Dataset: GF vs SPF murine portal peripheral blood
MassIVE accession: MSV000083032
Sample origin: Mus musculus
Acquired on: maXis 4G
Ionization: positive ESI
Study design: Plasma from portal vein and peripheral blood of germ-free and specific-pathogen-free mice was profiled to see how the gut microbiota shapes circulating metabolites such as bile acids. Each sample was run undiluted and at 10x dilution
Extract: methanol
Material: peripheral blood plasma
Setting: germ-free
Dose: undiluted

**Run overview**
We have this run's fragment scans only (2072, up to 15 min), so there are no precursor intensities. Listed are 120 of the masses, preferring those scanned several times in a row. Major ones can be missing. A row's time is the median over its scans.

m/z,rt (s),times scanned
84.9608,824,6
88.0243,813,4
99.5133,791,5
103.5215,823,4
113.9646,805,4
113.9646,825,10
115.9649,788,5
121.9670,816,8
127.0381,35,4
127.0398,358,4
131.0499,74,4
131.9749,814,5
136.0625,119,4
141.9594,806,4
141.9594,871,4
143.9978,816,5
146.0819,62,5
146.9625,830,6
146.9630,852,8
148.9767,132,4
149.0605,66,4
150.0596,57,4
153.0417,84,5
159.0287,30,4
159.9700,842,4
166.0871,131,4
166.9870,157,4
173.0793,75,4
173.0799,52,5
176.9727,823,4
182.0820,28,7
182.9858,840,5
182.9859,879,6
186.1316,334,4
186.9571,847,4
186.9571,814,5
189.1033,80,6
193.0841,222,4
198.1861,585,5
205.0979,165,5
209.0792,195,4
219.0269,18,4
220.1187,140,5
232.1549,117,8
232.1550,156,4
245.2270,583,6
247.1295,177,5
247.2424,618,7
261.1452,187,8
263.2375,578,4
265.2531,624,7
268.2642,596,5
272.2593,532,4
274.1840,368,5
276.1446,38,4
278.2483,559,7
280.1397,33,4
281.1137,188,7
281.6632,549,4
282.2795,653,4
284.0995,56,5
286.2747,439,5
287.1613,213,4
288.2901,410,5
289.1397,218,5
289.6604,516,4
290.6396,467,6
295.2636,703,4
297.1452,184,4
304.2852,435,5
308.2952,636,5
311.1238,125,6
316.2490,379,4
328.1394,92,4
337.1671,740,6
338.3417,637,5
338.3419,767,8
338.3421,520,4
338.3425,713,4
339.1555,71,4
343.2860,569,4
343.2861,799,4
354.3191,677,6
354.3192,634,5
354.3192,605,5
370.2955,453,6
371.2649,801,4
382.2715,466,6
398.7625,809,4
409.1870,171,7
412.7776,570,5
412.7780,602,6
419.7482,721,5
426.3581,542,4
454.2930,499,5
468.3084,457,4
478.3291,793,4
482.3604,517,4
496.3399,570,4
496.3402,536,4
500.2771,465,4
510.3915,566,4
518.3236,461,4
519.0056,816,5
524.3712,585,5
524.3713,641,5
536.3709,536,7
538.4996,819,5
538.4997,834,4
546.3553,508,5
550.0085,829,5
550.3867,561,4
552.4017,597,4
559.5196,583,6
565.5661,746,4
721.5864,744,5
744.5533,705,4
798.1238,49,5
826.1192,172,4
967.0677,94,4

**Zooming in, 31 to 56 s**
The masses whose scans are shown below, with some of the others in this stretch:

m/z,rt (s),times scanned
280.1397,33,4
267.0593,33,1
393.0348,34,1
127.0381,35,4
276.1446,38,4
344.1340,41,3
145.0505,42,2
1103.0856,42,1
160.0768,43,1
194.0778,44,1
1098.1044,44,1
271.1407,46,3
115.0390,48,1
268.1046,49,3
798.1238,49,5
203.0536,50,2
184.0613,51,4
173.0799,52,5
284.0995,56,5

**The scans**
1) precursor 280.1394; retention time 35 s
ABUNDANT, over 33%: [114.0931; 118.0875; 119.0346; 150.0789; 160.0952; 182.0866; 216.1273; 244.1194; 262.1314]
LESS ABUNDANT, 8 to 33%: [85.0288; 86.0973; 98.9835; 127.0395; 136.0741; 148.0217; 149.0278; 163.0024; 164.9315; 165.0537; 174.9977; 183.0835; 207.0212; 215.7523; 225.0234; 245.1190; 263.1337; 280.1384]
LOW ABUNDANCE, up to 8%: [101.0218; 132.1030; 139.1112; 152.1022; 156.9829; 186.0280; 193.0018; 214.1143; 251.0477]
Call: Tentative composition C11H22NO7+.

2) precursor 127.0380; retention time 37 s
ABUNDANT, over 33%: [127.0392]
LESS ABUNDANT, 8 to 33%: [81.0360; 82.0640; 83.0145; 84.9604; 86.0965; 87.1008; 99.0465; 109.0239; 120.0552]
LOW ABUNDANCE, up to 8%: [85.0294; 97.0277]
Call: Mass differences fit CH2O to 97.0277. By mass alone: 85.0294 C4H5O2+. No formula scored well. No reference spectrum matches.

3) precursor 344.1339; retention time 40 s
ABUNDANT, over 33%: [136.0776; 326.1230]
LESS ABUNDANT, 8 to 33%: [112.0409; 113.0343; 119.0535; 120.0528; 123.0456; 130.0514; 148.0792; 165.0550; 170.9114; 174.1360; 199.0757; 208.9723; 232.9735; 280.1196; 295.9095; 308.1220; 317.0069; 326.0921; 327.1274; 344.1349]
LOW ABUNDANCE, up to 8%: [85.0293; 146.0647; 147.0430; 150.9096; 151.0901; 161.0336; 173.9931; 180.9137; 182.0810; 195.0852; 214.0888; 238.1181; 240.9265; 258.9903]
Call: Tentative composition C15H22NO8+.

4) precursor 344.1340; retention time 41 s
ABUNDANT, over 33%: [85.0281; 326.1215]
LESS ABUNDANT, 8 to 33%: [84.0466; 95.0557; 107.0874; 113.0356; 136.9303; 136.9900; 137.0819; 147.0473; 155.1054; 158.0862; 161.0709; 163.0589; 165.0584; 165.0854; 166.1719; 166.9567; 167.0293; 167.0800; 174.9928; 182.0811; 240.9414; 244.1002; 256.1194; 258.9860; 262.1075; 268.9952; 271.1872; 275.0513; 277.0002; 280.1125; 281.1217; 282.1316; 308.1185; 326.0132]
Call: Tentative composition C15H22NO8+.

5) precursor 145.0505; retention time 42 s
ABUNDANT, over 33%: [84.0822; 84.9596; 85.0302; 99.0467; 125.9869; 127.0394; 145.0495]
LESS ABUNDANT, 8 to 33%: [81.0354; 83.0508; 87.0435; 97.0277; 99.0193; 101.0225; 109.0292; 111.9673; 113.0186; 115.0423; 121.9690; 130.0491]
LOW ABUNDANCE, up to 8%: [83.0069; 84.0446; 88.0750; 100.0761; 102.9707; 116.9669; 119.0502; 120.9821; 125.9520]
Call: Mass differences fit 2 H2O to 109.0292, CH2O2 to 99.0467, C2H4O2 to 85.0302, CH2O2 + H2O to 81.0354. By mass alone: 99.0193 C3H3N2O2+, 84.0446 C4H6NO+. No formula scored well. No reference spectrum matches.

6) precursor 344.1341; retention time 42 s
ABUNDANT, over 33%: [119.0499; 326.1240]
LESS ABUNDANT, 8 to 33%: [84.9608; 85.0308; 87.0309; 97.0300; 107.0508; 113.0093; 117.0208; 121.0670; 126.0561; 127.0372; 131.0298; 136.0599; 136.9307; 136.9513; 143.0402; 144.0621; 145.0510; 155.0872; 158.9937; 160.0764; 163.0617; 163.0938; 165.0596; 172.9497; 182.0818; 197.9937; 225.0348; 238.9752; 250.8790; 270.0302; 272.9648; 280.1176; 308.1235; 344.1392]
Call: Tentative composition C15H22NO8+. (p = 0.80).
Candidates for C15H21NO8 [M+H]+, with the chance of each: beta-Glucopyranosyl-O-tyrosine, NC(Cc1ccc(OC2OC(CO)C(O)C(O)C2O)cc1)C(=O)O 14%; NC(Cc1ccc(O)cc1)C(=O)OC(C=O)C(O)C(O)C(O)CO 5%; not listed 81%
Peaks: m/z 344.1392 precursor; m/z 326.1240 C15H20NO7+; m/z 182.0818 C9H12NO3+; m/z 163.0617 C6H11O5+; m/z 160.0764 C10H10NO+; m/z 158.9937 C5H3O6+; m/z 155.0872 C12H11+; m/z 145.0510 C6H9O4+; m/z 126.0561 C6H8NO2+; m/z 119.0499 C8H7O+; m/z 97.0300 C5H5O2+

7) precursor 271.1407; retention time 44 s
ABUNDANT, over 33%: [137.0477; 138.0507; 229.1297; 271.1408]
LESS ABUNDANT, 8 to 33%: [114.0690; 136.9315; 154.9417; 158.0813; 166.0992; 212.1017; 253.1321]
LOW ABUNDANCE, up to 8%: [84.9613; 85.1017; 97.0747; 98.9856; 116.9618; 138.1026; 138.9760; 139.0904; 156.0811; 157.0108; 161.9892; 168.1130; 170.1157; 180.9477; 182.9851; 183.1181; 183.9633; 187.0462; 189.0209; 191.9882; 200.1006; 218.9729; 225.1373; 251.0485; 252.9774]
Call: Mass differences fit H2O to 253.1321. By mass alone: 138.1026 C7H12N3+, 85.1017 C6H13+. No formula scored well. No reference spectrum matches.

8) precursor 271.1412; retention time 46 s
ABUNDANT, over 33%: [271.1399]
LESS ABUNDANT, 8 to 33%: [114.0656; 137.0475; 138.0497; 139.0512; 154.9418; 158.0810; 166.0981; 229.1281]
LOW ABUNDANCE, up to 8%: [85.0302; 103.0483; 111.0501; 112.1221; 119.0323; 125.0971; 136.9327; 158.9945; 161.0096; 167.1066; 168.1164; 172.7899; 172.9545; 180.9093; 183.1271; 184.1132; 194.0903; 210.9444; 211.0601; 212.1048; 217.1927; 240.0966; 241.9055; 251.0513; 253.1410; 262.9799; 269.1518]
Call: By mass alone: 166.0981 C8H12N3O+, 125.0971 C8H13O+. No formula scored well. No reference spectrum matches.

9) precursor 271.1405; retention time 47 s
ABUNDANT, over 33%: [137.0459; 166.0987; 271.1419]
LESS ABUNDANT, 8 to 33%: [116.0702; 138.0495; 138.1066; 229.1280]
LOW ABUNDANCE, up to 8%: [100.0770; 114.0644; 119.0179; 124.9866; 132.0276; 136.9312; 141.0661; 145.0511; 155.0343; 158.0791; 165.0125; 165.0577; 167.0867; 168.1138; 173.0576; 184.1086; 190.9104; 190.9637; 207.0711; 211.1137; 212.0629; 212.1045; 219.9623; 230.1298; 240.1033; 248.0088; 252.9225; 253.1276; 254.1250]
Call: Tentative composition C11H19N4O4+. (p = 0.54).
Peaks: m/z 271.1419 precursor; m/z 212.1045 C9H14N3O3+; m/z 184.1086 C8H14N3O2+; m/z 173.0576 C6H9N2O4+; m/z 168.1138 C8H14N3O+; m/z 166.0987 C8H12N3O+; m/z 155.0343 C7H7O4+; m/z 141.0661 C6H9N2O2+; m/z 137.0459 C5H5N4O+; m/z 100.0770 C5H10NO+

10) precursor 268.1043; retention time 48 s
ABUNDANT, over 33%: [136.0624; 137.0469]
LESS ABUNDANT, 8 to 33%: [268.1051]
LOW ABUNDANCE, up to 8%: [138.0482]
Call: [M+H]+ of C10H13N5O4; best candidate, uncertain: Adenosine, Nc1ncnc2c1ncn2C1OC(CO)C(O)C1O. (p = 0.58).
Candidates for C10H13N5O4 [M+H]+, with the chance of each: Adenosine, Nc1ncnc2c1ncn2C1OC(CO)C(O)C1O 58%; NC1(n2cnc3c(=O)[nH]cnc32)OC(CO)CC1O 3%; Nc1nncc2c1ncn2C1OC(CO)C(O)C1O 3%; 2-(6-aminopurin-9-yl)-5-methoxyoxolane-3,4-diol, COC1OC(n2cnc3c(N)ncnc32)C(O)C1O 3%; not listed 33%
Peaks: m/z 268.1051 precursor; m/z 137.0469 C5H5N4O+; m/z 136.0624 C5H6N5+

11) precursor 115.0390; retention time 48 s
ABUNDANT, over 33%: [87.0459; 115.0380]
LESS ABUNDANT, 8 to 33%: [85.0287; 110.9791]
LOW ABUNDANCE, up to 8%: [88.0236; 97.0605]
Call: Mass differences fit CH2O to 85.0287. By mass alone: 85.0287 C4H5O2+. No formula scored well. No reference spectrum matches.

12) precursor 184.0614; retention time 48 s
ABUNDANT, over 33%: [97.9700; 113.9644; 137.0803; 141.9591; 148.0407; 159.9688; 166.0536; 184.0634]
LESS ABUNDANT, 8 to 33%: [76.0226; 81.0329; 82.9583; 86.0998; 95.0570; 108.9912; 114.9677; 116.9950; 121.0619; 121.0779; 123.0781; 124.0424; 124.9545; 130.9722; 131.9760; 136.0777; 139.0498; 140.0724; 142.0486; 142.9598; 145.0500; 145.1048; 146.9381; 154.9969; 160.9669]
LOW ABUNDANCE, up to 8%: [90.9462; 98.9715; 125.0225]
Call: Mass differences fit 2 H2O to 148.0407, CO2 to 140.0724. No formula scored well. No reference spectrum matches.

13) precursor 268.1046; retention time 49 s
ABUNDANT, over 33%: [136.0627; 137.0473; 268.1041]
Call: Likely Adenosine, Nc1ncnc2c1ncn2C1OC(CO)C(O)C1O (C10H13N5O4, [M+H]+). (p = 0.84). Class: Purine nucleosides.
Candidates for C10H13N5O4 [M+H]+, with the chance of each: Adenosine, Nc1ncnc2c1ncn2C1OC(CO)C(O)C1O 84%; not listed 16%
Peaks: m/z 268.1041 precursor; m/z 137.0473 C5H5N4O+; m/z 136.0627 C5H6N5+ protonated adenine

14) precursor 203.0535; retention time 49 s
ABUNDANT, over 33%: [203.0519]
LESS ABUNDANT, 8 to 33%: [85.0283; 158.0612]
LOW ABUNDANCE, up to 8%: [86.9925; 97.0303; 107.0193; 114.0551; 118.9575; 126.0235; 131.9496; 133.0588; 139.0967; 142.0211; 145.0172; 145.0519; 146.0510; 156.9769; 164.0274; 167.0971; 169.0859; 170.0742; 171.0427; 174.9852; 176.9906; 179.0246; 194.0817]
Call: By mass alone: 85.0283 C4H5O2+. No formula scored well. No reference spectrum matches.

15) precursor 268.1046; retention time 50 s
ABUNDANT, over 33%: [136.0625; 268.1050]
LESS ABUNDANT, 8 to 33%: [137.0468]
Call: Likely Adenosine, Nc1ncnc2c1ncn2C1OC(CO)C(O)C1O (C10H13N5O4, [M+H]+). (p = 0.84). Class: Purine nucleosides.
Candidates for C10H13N5O4 [M+H]+, with the chance of each: Adenosine, Nc1ncnc2c1ncn2C1OC(CO)C(O)C1O 84%; not listed 16%
Peaks: m/z 268.1050 precursor; m/z 137.0468 C5H5N4O+; m/z 136.0625 C5H6N5+ protonated adenine

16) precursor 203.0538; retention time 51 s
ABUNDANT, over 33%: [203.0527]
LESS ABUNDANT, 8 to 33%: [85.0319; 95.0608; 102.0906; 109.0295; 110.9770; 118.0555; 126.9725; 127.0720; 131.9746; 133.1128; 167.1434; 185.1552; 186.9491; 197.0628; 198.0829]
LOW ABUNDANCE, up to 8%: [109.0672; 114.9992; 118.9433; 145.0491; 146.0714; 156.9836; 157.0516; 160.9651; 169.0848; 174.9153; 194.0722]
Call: By mass alone: 95.0608 C5H7N2+. No formula scored well. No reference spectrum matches.

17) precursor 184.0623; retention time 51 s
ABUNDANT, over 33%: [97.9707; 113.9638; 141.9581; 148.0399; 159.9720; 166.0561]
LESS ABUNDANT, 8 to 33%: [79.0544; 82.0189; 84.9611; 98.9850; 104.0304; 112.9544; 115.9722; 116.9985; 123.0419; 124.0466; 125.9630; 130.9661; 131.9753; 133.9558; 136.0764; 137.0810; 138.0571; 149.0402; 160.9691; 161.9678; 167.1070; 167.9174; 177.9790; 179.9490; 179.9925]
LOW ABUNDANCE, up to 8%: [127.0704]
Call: Mass differences fit CH2O2 to 138.0571. By mass alone: 136.0764 C8H10NO+, 79.0544 C6H7+. No formula scored well. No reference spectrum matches.

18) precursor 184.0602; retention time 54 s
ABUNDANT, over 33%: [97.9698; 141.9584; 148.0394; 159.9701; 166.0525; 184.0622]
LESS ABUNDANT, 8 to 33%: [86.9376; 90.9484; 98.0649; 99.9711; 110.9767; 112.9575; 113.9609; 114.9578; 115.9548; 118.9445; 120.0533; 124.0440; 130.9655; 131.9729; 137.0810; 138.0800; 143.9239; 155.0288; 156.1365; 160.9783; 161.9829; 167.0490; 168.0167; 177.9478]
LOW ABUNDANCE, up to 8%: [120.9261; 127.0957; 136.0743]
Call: C8H10NO4+; most likely C8H9NO4 as [M+H]+. No structure assigned. Much of the strong signal is not assigned to this ion.

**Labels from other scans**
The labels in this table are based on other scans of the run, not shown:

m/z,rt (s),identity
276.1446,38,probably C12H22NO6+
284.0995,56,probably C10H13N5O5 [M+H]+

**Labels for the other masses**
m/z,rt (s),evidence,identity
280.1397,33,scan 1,tentatively C11H22NO7+
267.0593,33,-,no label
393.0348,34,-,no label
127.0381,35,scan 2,no label
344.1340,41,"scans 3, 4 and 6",tentatively C15H22NO8+
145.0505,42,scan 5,no label
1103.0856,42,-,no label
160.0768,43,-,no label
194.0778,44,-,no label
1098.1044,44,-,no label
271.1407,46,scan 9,tentatively C11H19N4O4+
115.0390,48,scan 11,no label
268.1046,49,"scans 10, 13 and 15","likely Adenosine, C10H13N5O4 [M+H]+"
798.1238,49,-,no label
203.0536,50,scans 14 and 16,no label
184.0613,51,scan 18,probably C8H9NO4 [M+H]+ (the spectrum may be mixed)
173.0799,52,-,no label